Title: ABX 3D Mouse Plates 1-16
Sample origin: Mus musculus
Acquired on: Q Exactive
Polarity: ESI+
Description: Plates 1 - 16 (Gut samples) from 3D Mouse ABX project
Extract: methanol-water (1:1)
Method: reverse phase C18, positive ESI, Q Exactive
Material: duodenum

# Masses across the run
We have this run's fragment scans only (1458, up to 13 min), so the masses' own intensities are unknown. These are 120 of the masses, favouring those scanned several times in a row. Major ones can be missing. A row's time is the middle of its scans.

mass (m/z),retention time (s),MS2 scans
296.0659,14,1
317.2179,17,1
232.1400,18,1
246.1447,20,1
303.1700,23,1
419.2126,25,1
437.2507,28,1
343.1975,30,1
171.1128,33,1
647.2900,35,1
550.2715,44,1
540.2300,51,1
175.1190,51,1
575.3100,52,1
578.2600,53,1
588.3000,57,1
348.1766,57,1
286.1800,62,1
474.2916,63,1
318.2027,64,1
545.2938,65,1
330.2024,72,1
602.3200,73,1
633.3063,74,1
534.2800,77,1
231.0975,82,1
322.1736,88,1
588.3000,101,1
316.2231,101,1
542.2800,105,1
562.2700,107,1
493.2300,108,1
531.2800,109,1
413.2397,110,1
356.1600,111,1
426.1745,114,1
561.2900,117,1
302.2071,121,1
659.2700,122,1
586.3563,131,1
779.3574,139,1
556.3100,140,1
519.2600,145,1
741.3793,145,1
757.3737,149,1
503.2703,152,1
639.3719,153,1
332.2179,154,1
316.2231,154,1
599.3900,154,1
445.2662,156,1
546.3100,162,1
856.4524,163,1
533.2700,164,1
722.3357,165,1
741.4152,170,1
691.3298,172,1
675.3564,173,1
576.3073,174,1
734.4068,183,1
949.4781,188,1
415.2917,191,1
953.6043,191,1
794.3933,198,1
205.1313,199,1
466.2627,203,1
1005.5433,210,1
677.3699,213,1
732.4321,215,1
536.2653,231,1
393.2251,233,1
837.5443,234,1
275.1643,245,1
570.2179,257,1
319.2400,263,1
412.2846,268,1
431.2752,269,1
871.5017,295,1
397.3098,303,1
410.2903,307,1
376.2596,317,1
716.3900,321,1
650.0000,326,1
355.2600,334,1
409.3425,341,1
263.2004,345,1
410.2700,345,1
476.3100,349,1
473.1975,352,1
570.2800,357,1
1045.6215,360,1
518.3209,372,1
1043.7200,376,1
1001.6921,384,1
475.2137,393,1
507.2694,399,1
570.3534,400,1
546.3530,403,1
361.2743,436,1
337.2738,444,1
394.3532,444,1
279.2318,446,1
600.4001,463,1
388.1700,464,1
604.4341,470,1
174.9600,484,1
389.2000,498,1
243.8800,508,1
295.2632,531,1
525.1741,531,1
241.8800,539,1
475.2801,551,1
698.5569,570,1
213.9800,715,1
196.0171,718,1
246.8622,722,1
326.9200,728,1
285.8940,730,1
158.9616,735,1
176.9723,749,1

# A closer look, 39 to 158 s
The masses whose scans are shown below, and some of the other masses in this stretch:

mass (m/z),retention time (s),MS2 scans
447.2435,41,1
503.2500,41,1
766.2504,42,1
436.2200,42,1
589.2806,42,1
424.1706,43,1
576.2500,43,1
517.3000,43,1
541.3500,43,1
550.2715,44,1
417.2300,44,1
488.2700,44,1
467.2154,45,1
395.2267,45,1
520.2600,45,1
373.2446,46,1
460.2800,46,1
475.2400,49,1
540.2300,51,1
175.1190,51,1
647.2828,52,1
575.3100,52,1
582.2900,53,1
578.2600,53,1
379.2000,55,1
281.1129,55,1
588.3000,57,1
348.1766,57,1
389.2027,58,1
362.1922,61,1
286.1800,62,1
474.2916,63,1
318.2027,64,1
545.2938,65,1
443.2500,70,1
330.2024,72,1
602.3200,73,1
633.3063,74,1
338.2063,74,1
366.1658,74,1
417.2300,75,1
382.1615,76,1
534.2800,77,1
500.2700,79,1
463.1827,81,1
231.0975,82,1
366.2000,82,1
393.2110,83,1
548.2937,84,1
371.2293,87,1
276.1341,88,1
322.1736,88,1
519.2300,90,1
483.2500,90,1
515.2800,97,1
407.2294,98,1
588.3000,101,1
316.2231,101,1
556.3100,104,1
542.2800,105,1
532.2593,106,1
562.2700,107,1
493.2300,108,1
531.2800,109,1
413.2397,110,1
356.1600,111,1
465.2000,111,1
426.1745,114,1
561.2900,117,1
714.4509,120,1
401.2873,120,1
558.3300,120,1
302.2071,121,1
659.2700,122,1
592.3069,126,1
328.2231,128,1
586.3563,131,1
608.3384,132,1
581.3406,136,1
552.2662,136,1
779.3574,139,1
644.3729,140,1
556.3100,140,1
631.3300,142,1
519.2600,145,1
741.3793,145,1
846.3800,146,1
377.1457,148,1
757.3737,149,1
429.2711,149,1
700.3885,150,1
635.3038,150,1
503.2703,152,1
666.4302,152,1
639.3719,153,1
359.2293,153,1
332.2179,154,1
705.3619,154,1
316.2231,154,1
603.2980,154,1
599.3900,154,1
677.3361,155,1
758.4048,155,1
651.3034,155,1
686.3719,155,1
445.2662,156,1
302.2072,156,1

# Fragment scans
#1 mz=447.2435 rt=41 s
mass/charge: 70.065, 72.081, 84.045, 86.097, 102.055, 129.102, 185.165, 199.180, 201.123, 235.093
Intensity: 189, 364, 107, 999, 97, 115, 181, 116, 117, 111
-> C19H35N4O8+; most likely C19H34N4O8 as [M+H]+. No structure assigned. (p = 0.79).
Annotated peaks:
- 70.065 C4H8N+
- 72.081 C4H10N+
- 84.045 C4H6NO+
- 86.097 C5H12N+
- 102.055 C4H8NO2+
- 185.165 C10H21N2O+
- 199.180 C11H23N2O+
- 201.123 C9H17N2O3+
- 235.093 C8H15N2O6+

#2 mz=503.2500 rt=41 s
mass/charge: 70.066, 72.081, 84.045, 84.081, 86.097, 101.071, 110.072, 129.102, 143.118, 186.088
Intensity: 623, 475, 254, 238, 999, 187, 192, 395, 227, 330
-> By mass alone: 143.118 C7H15N2O+, 110.072 C5H8N3+, 101.071 C4H9N2O+, 86.097 C5H12N+, 84.081 C5H10N+, 84.045 C4H6NO+, 72.081 C4H10N+, 70.066 C4H8N+. Often a marker: 110.072 (histidine immonium), 86.097 (leucine or isoleucine immonium), 84.081 (lysine or pipecolate immonium); isomers are possible. Tentative formulas, best first: C25H35N4O7+ 0.18.

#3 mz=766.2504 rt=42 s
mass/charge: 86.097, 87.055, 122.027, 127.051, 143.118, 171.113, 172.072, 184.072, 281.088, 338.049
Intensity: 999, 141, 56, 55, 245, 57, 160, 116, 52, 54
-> C27H44N9O13S2+; most likely C27H43N9O13S2 as [M+H]+. No structure assigned. (p = 0.71).
Annotated peaks:
- 86.097 C5H12N+
- 87.055 C3H7N2O+
- 122.027 C3H8NO2S+
- 127.051 C5H7N2O2+
- 143.118 C7H15N2O+
- 171.113 C8H15N2O2+
- 172.072 C6H10N3O3+

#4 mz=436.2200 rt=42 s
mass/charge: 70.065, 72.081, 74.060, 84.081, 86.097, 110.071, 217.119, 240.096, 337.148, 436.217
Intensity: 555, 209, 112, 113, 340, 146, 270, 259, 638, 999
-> By mass alone: 110.071 C5H8N3+, 86.097 C5H12N+, 84.081 C5H10N+, 74.060 C3H8NO+, 72.081 C4H10N+, 70.065 C4H8N+. Often a marker: 110.071 (histidine immonium), 86.097 (leucine or isoleucine immonium), 84.081 (lysine or pipecolate immonium); isomers are possible.

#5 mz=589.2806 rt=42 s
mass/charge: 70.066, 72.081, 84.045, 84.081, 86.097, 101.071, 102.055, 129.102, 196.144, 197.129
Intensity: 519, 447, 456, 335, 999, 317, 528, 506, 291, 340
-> C24H41N6O11+; most likely C24H40N6O11 as [M+H]+. No structure assigned. A better scan would help confirm this. (p = 0.71).
Annotated peaks:
- 70.066 C4H8N+
- 72.081 C4H10N+
- 84.045 C4H6NO+
- 84.081 C5H10N+
- 86.097 C5H12N+
- 101.071 C4H9N2O+
- 102.055 C4H8NO2+
- 196.144 C10H18N3O+
- 197.129 C10H17N2O2+

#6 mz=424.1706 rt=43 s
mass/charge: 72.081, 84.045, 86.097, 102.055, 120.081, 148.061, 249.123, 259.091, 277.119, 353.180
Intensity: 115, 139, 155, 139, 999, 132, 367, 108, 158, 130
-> Tentatively Phe-Glu-Glu, NC(Cc1ccccc1)C(=O)NC(CCC(=O)O)C(=O)NC(CCC(=O)O)C(=O)O or a related isomer (C19H25N3O8, [M+H]+). (p = 0.52).
Annotated peaks:
- 72.081 C4H10N+
- 84.045 C4H6NO+
- 86.097 C5H12N+
- 102.055 C4H8NO2+
- 120.081 C8H10N+
- 148.061 C5H10NO4+
- 249.123 C13H17N2O3+
- 277.119 C14H17N2O4+
Ranked candidates for C19H25N3O8 [M+H]+:
- Phe-Glu-Glu, NC(Cc1ccccc1)C(=O)NC(CCC(=O)O)C(=O)NC(CCC(=O)O)C(=O)O 39%
- Glu-Phe-Glu, NC(CCC(=O)O)C(=O)NC(Cc1ccccc1)C(=O)NC(CCC(=O)O)C(=O)O 9%
- none of these 52%

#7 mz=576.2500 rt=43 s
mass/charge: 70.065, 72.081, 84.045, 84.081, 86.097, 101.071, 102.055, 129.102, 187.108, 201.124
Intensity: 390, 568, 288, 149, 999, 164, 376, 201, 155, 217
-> By mass alone: 102.055 C4H8NO2+, 101.071 C4H9N2O+, 86.097 C5H12N+, 84.081 C5H10N+, 84.045 C4H6NO+, 72.081 C4H10N+, 70.065 C4H8N+. Often a marker: 86.097 (leucine or isoleucine immonium), 84.045 (glutamate or glutamine fragment), 70.065 (proline immonium); isomers are possible. Tentative formulas, best first: C35H34N3O5+ 0.13.

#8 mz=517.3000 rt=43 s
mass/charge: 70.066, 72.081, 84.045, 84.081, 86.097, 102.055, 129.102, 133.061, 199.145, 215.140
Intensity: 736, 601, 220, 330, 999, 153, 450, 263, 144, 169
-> Ion formula probably C22H41N6O8+. A better scan would help confirm this. (p = 0.68).
Annotated peaks:
- 70.066 C4H8N+
- 72.081 C4H10N+
- 84.045 C4H6NO+
- 84.081 C5H10N+
- 86.097 C5H12N+
- 102.055 C4H8NO2+
- 133.061 C4H9N2O3+
- 199.145 C10H19N2O2+
- 215.140 C10H19N2O3+

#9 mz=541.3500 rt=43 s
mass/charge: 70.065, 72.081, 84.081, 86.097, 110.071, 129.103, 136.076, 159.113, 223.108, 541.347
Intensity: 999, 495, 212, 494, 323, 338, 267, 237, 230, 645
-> By mass alone: 159.113 C7H15N2O2+, 136.076 C8H10NO+, 110.071 C5H8N3+, 86.097 C5H12N+, 84.081 C5H10N+, 72.081 C4H10N+, 70.065 C4H8N+. Often a marker: 136.076 (tyrosine immonium), 110.071 (histidine immonium), 86.097 (leucine or isoleucine immonium); isomers are possible. Tentative formulas, best first: C29H45N6O4+ 0.12.

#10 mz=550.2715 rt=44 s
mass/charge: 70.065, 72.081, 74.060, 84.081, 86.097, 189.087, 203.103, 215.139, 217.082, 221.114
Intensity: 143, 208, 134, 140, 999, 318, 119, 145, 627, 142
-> Ion formula probably C22H40N5O11+. (p = 0.74).
Annotated peaks:
- 70.065 C4H8N+
- 72.081 C4H10N+
- 74.060 C3H8NO+
- 84.081 C5H10N+
- 86.097 C5H12N+
- 189.087 C7H13N2O4+
- 203.103 C8H15N2O4+
- 215.139 C10H19N2O3+
- 217.082 C8H13N2O5+
- 221.114 C8H17N2O5+

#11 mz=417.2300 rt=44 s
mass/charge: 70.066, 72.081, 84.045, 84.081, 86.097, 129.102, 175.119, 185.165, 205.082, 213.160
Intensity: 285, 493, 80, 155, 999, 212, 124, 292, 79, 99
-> By mass alone: 86.097 C5H12N+, 84.081 C5H10N+, 84.045 C4H6NO+, 72.081 C4H10N+, 70.066 C4H8N+. Often a marker: 86.097 (leucine or isoleucine immonium), 84.081 (lysine or pipecolate immonium), 70.066 (proline immonium); isomers are possible.

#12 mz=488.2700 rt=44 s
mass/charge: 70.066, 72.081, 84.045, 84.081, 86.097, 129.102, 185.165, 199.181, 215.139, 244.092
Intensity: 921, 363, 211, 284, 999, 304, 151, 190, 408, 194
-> C21H38N5O8+; most likely C21H37N5O8 as [M+H]+. No structure assigned. A better scan would help confirm this. (p = 0.82).
Annotated peaks:
- 70.066 C4H8N+
- 72.081 C4H10N+
- 84.045 C4H6NO+
- 84.081 C5H10N+
- 86.097 C5H12N+
- 185.165 C10H21N2O+
- 199.181 C11H23N2O+
- 215.139 C10H19N2O3+
- 244.092 C9H14N3O5+
Ranked candidates for C21H37N5O8 [M+H]+:
- CC(C)CC(NC(=O)C(N)CCC(N)=O)C(=O)NC(C(=O)NC(CCC(=O)O)C(=O)O)C(C)C (in silico) 9%
- CCC(C)C(NC(=O)C(N)CCC(N)=O)C(=O)NC(C(=O)NC(CCC(=O)O)C(=O)O)C(C)C (in silico) 3%
- none of these 88%

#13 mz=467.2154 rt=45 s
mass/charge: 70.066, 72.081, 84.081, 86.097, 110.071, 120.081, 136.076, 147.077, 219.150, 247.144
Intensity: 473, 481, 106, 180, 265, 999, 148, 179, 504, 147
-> By mass alone: 147.077 C5H11N2O3+, 136.076 C8H10NO+, 120.081 C8H10N+, 110.071 C5H8N3+, 86.097 C5H12N+, 84.081 C5H10N+, 72.081 C4H10N+, 70.066 C4H8N+. Often a marker: 120.081 (phenylalanine immonium), 110.071 (histidine immonium), 86.097 (leucine or isoleucine immonium); isomers are possible.

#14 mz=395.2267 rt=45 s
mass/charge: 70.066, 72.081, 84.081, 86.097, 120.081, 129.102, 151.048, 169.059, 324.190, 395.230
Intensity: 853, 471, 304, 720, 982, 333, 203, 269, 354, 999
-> By mass alone: 120.081 C8H10N+, 86.097 C5H12N+, 84.081 C5H10N+, 72.081 C4H10N+, 70.066 C4H8N+. Often a marker: 120.081 (phenylalanine immonium), 86.097 (leucine or isoleucine immonium), 84.081 (lysine or pipecolate immonium); isomers are possible. Tentative formulas, best first: C17H32N4NaO5+ 0.13.

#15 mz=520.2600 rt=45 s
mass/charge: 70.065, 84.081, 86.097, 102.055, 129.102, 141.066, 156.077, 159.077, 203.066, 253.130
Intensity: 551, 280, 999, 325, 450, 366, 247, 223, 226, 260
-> By mass alone: 159.077 C6H11N2O3+, 156.077 C6H10N3O2+, 141.066 C6H9N2O2+, 102.055 C4H8NO2+, 86.097 C5H12N+, 84.081 C5H10N+, 70.065 C4H8N+. Often a marker: 86.097 (leucine or isoleucine immonium), 84.081 (lysine or pipecolate immonium), 70.065 (proline immonium); isomers are possible.

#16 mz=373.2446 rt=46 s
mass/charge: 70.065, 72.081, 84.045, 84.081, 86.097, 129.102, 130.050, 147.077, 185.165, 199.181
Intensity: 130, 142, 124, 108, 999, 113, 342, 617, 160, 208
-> Tentatively Ile-Ile-Gln, CCC(C)C(N)C(=O)NC(C(=O)NC(CCC(N)=O)C(=O)O)C(C)CC or a related isomer (C17H32N4O5, [M+H]+). (p = 0.52).
Annotated peaks:
- 70.065 C4H8N+
- 72.081 C4H10N+
- 84.045 C4H6NO+
- 84.081 C5H10N+
- 86.097 C5H12N+
- 130.050 C5H8NO3+
- 147.077 C5H11N2O3+
- 185.165 C10H21N2O+
- 199.181 C11H23N2O+
Ranked candidates for C17H32N4O5 [M+H]+:
- Ile-Ile-Gln, CCC(C)C(N)C(=O)NC(C(=O)NC(CCC(N)=O)C(=O)O)C(C)CC 16%
- Ile-Leu-Gln, CCC(C)C(N)C(=O)NC(CC(C)C)C(=O)NC(CCC(N)=O)C(=O)O 5%
- Leu-Ile-Gln, CCC(C)C(NC(=O)C(N)CC(C)C)C(=O)NC(CCC(N)=O)C(=O)O 4%
- Leu-Leu-Gln, CC(C)CC(N)C(=O)NC(CC(C)C)C(=O)NC(CCC(N)=O)C(=O)O 4%
- none of these 71%

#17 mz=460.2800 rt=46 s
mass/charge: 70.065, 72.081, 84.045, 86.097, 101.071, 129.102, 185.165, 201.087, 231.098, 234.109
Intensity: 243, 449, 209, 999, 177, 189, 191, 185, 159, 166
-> Ion formula probably C21H44NNaO6P+. The call may need more than this one scan. (p = 0.59).
Annotated peaks:
- 70.065 C4H8N+
- 72.081 C4H10N+
- 84.045 C4H6NO+
- 86.097 C5H12N+

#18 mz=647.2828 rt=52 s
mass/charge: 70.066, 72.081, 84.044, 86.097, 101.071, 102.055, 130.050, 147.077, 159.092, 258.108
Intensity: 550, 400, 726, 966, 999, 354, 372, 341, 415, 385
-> By mass alone: 159.092 C10H11N2+, 147.077 C5H11N2O3+, 130.050 C5H8NO3+, 102.055 C4H8NO2+, 101.071 C4H9N2O+, 86.097 C5H12N+, 84.044 C4H6NO+, 72.081 C4H10N+, 70.066 C4H8N+. Often a marker: 159.092 (tryptophan immonium), 86.097 (leucine or isoleucine immonium), 84.044 (glutamate or glutamine fragment); isomers are possible.

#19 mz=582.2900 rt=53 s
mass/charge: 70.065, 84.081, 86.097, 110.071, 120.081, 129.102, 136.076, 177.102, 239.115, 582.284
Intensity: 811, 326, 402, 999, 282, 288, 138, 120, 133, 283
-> By mass alone: 136.076 C8H10NO+, 120.081 C8H10N+, 110.071 C5H8N3+, 86.097 C5H12N+, 84.081 C5H10N+, 70.065 C4H8N+. Often a marker: 120.081 (phenylalanine immonium), 110.071 (histidine immonium), 86.097 (leucine or isoleucine immonium); isomers are possible.

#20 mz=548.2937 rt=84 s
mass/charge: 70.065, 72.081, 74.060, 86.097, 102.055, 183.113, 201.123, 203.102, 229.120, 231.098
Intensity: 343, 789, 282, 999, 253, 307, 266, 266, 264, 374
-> C23H42N5O10+; most likely C23H41N5O10 as [M+H]+. No structure assigned. (p = 0.89).
Annotated peaks:
- 70.065 C4H8N+
- 72.081 C4H10N+
- 74.060 C3H8NO+
- 86.097 C5H12N+
- 102.055 C4H8NO2+
- 183.113 C9H15N2O2+
- 201.123 C9H17N2O3+
- 203.102 C8H15N2O4+
- 231.098 C9H15N2O5+

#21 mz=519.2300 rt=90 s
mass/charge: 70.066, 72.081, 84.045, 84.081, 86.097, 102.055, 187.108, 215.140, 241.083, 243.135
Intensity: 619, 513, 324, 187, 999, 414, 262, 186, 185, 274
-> Ion formula probably C21H35N4O11+. (p = 0.72).
Annotated peaks:
- 70.066 C4H8N+
- 72.081 C4H10N+
- 84.045 C4H6NO+
- 84.081 C5H10N+
- 86.097 C5H12N+
- 102.055 C4H8NO2+
- 187.108 C8H15N2O3+
- 215.140 C10H19N2O3+
- 241.083 C10H13N2O5+
- 243.135 C11H19N2O4+

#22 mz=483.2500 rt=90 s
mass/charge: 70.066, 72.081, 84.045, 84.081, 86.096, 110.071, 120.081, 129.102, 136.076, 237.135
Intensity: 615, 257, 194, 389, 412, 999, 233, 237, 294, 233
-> By mass alone: 136.076 C8H10NO+, 120.081 C8H10N+, 110.071 C5H8N3+, 86.096 C5H12N+, 84.081 C5H10N+, 84.045 C4H6NO+, 72.081 C4H10N+, 70.066 C4H8N+. Often a marker: 136.076 (tyrosine immonium), 120.081 (phenylalanine immonium), 110.071 (histidine immonium); isomers are possible.

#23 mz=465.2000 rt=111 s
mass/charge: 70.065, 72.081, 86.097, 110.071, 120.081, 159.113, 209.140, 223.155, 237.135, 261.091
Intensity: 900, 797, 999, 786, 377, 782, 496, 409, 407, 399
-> C18H33N4O8S+; most likely C18H32N4O8S as [M+H]+. No structure assigned. A better scan would help confirm this. (p = 0.75).
Annotated peaks:
- 70.065 C4H8N+
- 72.081 C4H10N+
- 86.097 C5H12N+
- 110.071 C5H8N3+
- 120.081 C8H10N+
- 159.113 C7H15N2O2+
- 209.140 C10H17N4O+
- 223.155 C11H19N4O+
- 237.135 C11H17N4O2+
- 261.091 C10H17N2O4S+
Ranked candidates for C18H32N4O8S [M+H]+:
- CSCCC(NC(=O)C(CCC(=O)O)NC(=O)C(NC(=O)C(N)CO)C(C)C)C(=O)O (in silico) 12%
- none of these 88%

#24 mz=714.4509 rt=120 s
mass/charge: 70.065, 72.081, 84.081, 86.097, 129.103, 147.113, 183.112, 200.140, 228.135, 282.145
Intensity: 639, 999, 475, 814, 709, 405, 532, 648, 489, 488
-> By mass alone: 147.113 C6H15N2O2+, 86.097 C5H12N+, 84.081 C5H10N+, 72.081 C4H10N+, 70.065 C4H8N+. Often a marker: 86.097 (leucine or isoleucine immonium), 84.081 (lysine or pipecolate immonium), 70.065 (proline immonium); isomers are possible.

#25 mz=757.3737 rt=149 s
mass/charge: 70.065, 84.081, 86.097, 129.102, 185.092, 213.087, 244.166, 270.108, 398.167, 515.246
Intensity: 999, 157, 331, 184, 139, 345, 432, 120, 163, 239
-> Ion formula probably C32H53N8O13+. (p = 0.69). Likely class: Polypeptides.
Annotated peaks:
- 70.065 C4H8N+
- 84.081 C5H10N+
- 86.097 C5H12N+
- 185.092 C8H13N2O3+
- 213.087 C9H13N2O4+
- 244.166 C11H22N3O3+
- 270.108 C11H16N3O5+

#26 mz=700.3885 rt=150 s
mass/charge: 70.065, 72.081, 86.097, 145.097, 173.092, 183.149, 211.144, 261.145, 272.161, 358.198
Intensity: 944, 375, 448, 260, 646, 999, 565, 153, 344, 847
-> C31H54N7O11+; most likely C31H53N7O11 as [M+H]+. No structure assigned. (p = 0.79).
Annotated peaks:
- 70.065 C4H8N+
- 72.081 C4H10N+
- 86.097 C5H12N+
- 145.097 C6H13N2O2+
- 173.092 C7H13N2O3+
- 183.149 C10H19N2O+
- 211.144 C11H19N2O2+
- 261.145 C11H21N2O5+
- 272.161 C12H22N3O4+
Ranked candidates for C31H53N7O11 [M+H]+:
- CC(C)CC(NC(=O)C1CCCN1C(=O)C(C)NC(=O)C(NC(=O)C(C)NC(=O)C(N)C(C)O)C(C)C)C(=O)NC(CCC(=O)O)C(=O)O (in silico) 13%
- none of these 87%

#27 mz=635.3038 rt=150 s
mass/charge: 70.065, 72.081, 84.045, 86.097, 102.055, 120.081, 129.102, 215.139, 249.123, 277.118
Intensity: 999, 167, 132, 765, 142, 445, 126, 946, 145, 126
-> Ion formula probably C29H43N6O10+. A better scan would help confirm this. (p = 0.89).
Annotated peaks:
- 70.065 C4H8N+
- 72.081 C4H10N+
- 84.045 C4H6NO+
- 86.097 C5H12N+
- 102.055 C4H8NO2+
- 120.081 C8H10N+
- 215.139 C10H19N2O3+
- 249.123 C13H17N2O3+
- 277.118 C14H17N2O4+

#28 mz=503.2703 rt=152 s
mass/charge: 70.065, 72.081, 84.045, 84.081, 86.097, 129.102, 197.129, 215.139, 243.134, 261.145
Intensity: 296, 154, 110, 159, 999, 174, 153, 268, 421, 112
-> Ion formula probably C22H39N4O9+. (p = 0.74).
Annotated peaks:
- 70.065 C4H8N+
- 72.081 C4H10N+
- 84.045 C4H6NO+
- 84.081 C5H10N+
- 86.097 C5H12N+
- 197.129 C10H17N2O2+
- 215.139 C10H19N2O3+
- 243.134 C11H19N2O4+
- 261.145 C11H21N2O5+

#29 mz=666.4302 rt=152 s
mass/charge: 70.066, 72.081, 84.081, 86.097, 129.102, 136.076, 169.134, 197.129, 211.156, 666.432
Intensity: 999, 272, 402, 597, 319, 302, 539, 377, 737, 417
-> By mass alone: 169.134 C9H17N2O+, 136.076 C8H10NO+, 86.097 C5H12N+, 84.081 C5H10N+, 72.081 C4H10N+, 70.066 C4H8N+. Often a marker: 136.076 (tyrosine immonium), 86.097 (leucine or isoleucine immonium), 84.081 (lysine or pipecolate immonium); isomers are possible.

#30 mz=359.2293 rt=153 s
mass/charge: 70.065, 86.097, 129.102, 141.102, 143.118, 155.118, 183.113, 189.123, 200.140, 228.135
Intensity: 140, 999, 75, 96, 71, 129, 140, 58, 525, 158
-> Tentatively Leu-Asn-Ile, CCC(C)C(NC(=O)C(CC(N)=O)NC(=O)C(N)CC(C)C)C(=O)O or a related isomer (C16H30N4O5, [M+H]+). (p = 0.51).
Annotated peaks:
- 70.065 C4H8N+
- 86.097 C5H12N+
- 141.102 C7H13N2O+
- 143.118 C7H15N2O+
- 155.118 C8H15N2O+
- 183.113 C9H15N2O2+
- 189.123 C8H17N2O3+
- 200.140 C9H18N3O2+
- 228.135 C10H18N3O3+
Ranked candidates for C16H30N4O5 [M+H]+:
- Leu-Asn-Ile, CCC(C)C(NC(=O)C(CC(N)=O)NC(=O)C(N)CC(C)C)C(=O)O 17%
- Ile-Asn-Ile, CCC(C)C(N)C(=O)NC(CC(N)=O)C(=O)NC(C(=O)O)C(C)CC 12%
- Ile-Asn-Leu, CCC(C)C(N)C(=O)NC(CC(N)=O)C(=O)NC(CC(C)C)C(=O)O 7%
- Leu-Asn-Leu, CC(C)CC(N)C(=O)NC(CC(N)=O)C(=O)NC(CC(C)C)C(=O)O 6%
- none of these 58%

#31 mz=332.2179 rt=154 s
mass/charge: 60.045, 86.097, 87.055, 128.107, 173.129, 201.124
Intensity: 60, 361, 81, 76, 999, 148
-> C15H30N3O5+; most likely C15H29N3O5 as [M+H]+. No structure assigned. (p = 1.00). Likely class: Carboxylic acids and derivatives.
Annotated peaks:
- 60.045 C2H6NO+
- 86.097 C5H12N+
- 87.055 C3H7N2O+
- 128.107 C7H14NO+
- 173.129 C8H17N2O2+
- 201.124 C9H17N2O3+
Ranked candidates for C15H29N3O5 [M+H]+:
- Ser-Ile-Ile, CCC(C)C(NC(=O)C(NC(=O)C(N)CO)C(C)CC)C(=O)O 16%
- Ser-Ile-Leu, CCC(C)C(NC(=O)C(N)CO)C(=O)NC(CC(C)C)C(=O)O 10%
- Ser-Leu-Leu, CC(C)CC(NC(=O)C(CC(C)C)NC(=O)C(N)CO)C(=O)O 4%
- Ser-Leu-Ile, CCC(C)C(NC(=O)C(CC(C)C)NC(=O)C(N)CO)C(=O)O 4%
- none of these 66%

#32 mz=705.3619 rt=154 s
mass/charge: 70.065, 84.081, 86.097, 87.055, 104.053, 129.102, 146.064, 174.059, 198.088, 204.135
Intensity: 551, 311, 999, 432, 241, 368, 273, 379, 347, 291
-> By mass alone: 87.055 C3H7N2O+, 86.097 C5H12N+, 84.081 C5H10N+, 70.065 C4H8N+. Often a marker: 86.097 (leucine or isoleucine immonium), 84.081 (lysine or pipecolate immonium), 70.065 (proline immonium); isomers are possible.

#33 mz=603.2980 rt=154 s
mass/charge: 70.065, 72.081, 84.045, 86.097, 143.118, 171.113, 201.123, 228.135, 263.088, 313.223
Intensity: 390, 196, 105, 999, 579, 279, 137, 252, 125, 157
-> Ion formula probably C25H43N6O11+. (p = 0.71).
Annotated peaks:
- 70.065 C4H8N+
- 72.081 C4H10N+
- 84.045 C4H6NO+
- 86.097 C5H12N+
- 143.118 C7H15N2O+
- 171.113 C8H15N2O2+
- 201.123 C9H17N2O3+
- 228.135 C10H18N3O3+
- 263.088 C9H15N2O7+
- 313.223 C15H29N4O3+

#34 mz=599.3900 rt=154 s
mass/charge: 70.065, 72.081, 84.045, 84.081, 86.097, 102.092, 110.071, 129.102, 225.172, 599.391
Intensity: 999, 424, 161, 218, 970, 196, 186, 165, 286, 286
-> Ion formula probably C27H51N8O7+. A better scan would help confirm this. (p = 0.85).
Annotated peaks:
- 70.065 C4H8N+
- 72.081 C4H10N+
- 84.045 C4H6NO+
- 84.081 C5H10N+
- 86.097 C5H12N+
- 102.092 C5H12NO+
- 110.071 C5H8N3+
- 225.172 C11H21N4O+
- 599.391 precursor

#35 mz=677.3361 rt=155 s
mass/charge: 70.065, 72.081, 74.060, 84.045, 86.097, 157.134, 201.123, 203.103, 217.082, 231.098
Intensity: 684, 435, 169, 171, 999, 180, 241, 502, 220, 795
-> C28H49N6O13+; most likely C28H48N6O13 as [M+H]+. No structure assigned. A better scan would help confirm this. (p = 0.90).
Annotated peaks:
- 70.065 C4H8N+
- 72.081 C4H10N+
- 74.060 C3H8NO+
- 84.045 C4H6NO+
- 86.097 C5H12N+
- 157.134 C8H17N2O+
- 201.123 C9H17N2O3+
- 203.103 C8H15N2O4+
- 217.082 C8H13N2O5+
- 231.098 C9H15N2O5+
Ranked candidates for C28H48N6O13 [M+H]+:
- CC(C)CC(NC(=O)C(CC(=O)O)NC(=O)C(NC(=O)C(NC(=O)C(CCC(=O)O)NC(=O)C(N)C(C)O)C(C)C)C(C)O)C(=O)O (in silico) 11%
- none of these 89%

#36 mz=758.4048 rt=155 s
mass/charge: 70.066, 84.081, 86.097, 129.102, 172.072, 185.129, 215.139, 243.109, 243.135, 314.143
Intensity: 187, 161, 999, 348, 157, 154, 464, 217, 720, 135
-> C32H56N9O12+; most likely C32H55N9O12 as [M+H]+. No structure assigned. (p = 0.85).
Annotated peaks:
- 70.066 C4H8N+
- 84.081 C5H10N+
- 86.097 C5H12N+
- 172.072 C6H10N3O3+
- 185.129 C9H17N2O2+
- 215.139 C10H19N2O3+
- 243.109 C9H15N4O4+
- 243.135 C11H19N2O4+
- 314.143 C7H20N7O7+

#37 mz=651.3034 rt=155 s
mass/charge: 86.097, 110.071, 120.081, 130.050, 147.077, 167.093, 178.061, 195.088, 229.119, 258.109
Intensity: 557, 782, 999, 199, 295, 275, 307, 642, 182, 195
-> By mass alone: 167.093 C7H11N4O+, 147.077 C5H11N2O3+, 130.050 C5H8NO3+, 120.081 C8H10N+, 110.071 C5H8N3+, 86.097 C5H12N+. Often a marker: 120.081 (phenylalanine immonium), 110.071 (histidine immonium), 86.097 (leucine or isoleucine immonium); isomers are possible.

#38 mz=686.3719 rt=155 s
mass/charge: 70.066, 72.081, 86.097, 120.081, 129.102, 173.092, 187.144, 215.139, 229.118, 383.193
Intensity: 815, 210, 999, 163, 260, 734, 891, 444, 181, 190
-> C30H52N7O11+; most likely C30H51N7O11 as [M+H]+. No structure assigned. (p = 0.87).
Annotated peaks:
- 70.066 C4H8N+
- 72.081 C4H10N+
- 86.097 C5H12N+
- 120.081 C8H10N+
- 173.092 C7H13N2O3+
- 187.144 C9H19N2O2+
- 215.139 C10H19N2O3+
- 229.118 C10H17N2O4+

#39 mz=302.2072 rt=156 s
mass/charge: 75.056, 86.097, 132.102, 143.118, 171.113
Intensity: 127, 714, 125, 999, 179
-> C14H28N3O4+; most likely C14H27N3O4 as [M+H]+. No structure assigned. (p = 0.99).
Annotated peaks:
- 75.056 C2H7N2O+
- 86.097 C5H12N+
- 132.102 C6H14NO2+
- 143.118 C7H15N2O+
- 171.113 C8H15N2O2+
Ranked candidates for C14H27N3O4 [M+H]+:
- Gly-Ile-Ile, CCC(C)C(NC(=O)C(NC(=O)CN)C(C)CC)C(=O)O 17%
- Gly-Leu-Ile, CCC(C)C(NC(=O)C(CC(C)C)NC(=O)CN)C(=O)O 5%
- Gly-Ile-Leu, CCC(C)C(NC(=O)CN)C(=O)NC(CC(C)C)C(=O)O 4%
- none of these 74%

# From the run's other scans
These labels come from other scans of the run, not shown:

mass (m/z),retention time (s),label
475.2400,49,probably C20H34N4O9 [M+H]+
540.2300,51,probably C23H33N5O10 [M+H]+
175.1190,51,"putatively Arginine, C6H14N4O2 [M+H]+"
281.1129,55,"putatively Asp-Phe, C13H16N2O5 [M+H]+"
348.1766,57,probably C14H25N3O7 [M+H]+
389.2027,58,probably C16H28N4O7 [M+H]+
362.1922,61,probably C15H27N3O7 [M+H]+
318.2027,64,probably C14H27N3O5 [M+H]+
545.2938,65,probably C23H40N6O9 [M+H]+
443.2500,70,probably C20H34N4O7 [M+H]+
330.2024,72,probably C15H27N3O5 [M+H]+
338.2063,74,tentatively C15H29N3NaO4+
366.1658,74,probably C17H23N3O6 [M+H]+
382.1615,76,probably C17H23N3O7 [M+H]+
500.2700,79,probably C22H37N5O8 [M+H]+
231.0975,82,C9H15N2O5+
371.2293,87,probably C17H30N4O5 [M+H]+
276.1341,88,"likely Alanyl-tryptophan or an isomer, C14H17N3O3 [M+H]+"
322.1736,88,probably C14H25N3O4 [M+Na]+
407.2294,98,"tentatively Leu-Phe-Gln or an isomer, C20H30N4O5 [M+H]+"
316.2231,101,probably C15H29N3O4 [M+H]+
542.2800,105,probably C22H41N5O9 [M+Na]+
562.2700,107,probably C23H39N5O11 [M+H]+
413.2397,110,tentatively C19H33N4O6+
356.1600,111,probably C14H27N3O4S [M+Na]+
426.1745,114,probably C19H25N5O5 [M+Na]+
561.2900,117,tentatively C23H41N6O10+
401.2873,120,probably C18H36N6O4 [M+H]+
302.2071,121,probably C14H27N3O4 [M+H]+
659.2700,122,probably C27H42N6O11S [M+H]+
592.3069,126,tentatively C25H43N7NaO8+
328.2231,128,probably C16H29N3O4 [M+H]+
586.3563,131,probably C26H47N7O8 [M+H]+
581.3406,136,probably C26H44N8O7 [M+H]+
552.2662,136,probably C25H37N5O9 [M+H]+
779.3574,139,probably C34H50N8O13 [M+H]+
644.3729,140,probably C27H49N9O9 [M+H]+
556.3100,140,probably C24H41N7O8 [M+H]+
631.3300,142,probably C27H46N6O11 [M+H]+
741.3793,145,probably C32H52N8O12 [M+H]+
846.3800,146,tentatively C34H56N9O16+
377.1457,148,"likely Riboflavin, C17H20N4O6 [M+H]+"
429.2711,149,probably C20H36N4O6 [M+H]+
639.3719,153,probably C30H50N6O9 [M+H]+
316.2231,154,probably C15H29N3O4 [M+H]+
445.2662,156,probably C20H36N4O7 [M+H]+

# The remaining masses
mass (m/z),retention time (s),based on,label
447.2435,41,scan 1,probably C19H34N4O8 [M+H]+
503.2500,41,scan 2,unknown
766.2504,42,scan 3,probably C27H43N9O13S2 [M+H]+
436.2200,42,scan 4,unknown
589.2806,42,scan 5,probably C24H40N6O11 [M+H]+
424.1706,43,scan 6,"tentatively Phe-Glu-Glu or an isomer, C19H25N3O8 [M+H]+"
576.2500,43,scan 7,unknown
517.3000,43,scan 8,tentatively C22H41N6O8+
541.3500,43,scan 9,unknown
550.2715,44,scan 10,tentatively C22H40N5O11+
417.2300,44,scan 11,unknown
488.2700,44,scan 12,probably C21H37N5O8 [M+H]+
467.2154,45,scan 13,unknown
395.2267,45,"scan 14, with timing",probably [M+Na]+ of the molecule that gives 373.2446 (tentatively Ile-Ile-Gln or an isomer)
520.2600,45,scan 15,unknown
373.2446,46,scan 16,"tentatively Ile-Ile-Gln or an isomer, C17H32N4O5 [M+H]+"
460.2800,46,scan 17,tentatively C21H44NNaO6P+
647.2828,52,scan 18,unknown
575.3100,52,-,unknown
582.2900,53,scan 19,unknown
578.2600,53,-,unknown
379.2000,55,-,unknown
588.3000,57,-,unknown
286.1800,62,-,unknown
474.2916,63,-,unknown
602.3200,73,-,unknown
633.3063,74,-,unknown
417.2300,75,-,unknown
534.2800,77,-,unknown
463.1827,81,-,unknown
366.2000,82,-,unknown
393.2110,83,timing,probably [M+Na]+ of the molecule that gives 371.2293 (C17H30N4O5)
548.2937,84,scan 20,probably C23H41N5O10 [M+H]+
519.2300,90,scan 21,tentatively C21H35N4O11+
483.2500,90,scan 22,unknown
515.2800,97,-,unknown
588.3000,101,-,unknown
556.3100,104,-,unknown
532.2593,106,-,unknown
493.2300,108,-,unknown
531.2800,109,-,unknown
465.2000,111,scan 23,probably C18H32N4O8S [M+H]+
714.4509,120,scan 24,unknown
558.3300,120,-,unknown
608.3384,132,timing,probably [M+Na]+ of the molecule that gives 586.3563 (C26H47N7O8)
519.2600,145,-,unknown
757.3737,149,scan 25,tentatively C32H53N8O13+
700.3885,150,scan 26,probably C31H53N7O11 [M+H]+
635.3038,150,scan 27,tentatively C29H43N6O10+
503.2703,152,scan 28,tentatively C22H39N4O9+
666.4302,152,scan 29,unknown
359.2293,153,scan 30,"tentatively Leu-Asn-Ile or an isomer, C16H30N4O5 [M+H]+"
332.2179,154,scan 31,probably C15H29N3O5 [M+H]+
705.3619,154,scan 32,unknown
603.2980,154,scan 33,tentatively C25H43N6O11+
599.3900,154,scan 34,tentatively C27H51N8O7+
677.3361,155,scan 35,probably C28H48N6O13 [M+H]+
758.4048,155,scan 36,probably C32H55N9O12 [M+H]+
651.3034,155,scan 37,unknown
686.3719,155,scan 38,probably C30H51N7O11 [M+H]+
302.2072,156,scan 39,probably C14H27N3O4 [M+H]+

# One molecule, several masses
- At 46 s, 2 masses probably come from one molecule, tentatively Ile-Ile-Gln or an isomer (C17H32N4O5): 373.2446 [M+H]+ and 395.2267 [M+Na]+.
- At 87 s, 2 masses probably come from one molecule, C17H30N4O5: 371.2293 [M+H]+ and 393.2110 [M+Na]+.
- At 131 s, 2 masses probably come from one molecule, C26H47N7O8: 586.3563 [M+H]+ and 608.3384 [M+Na]+.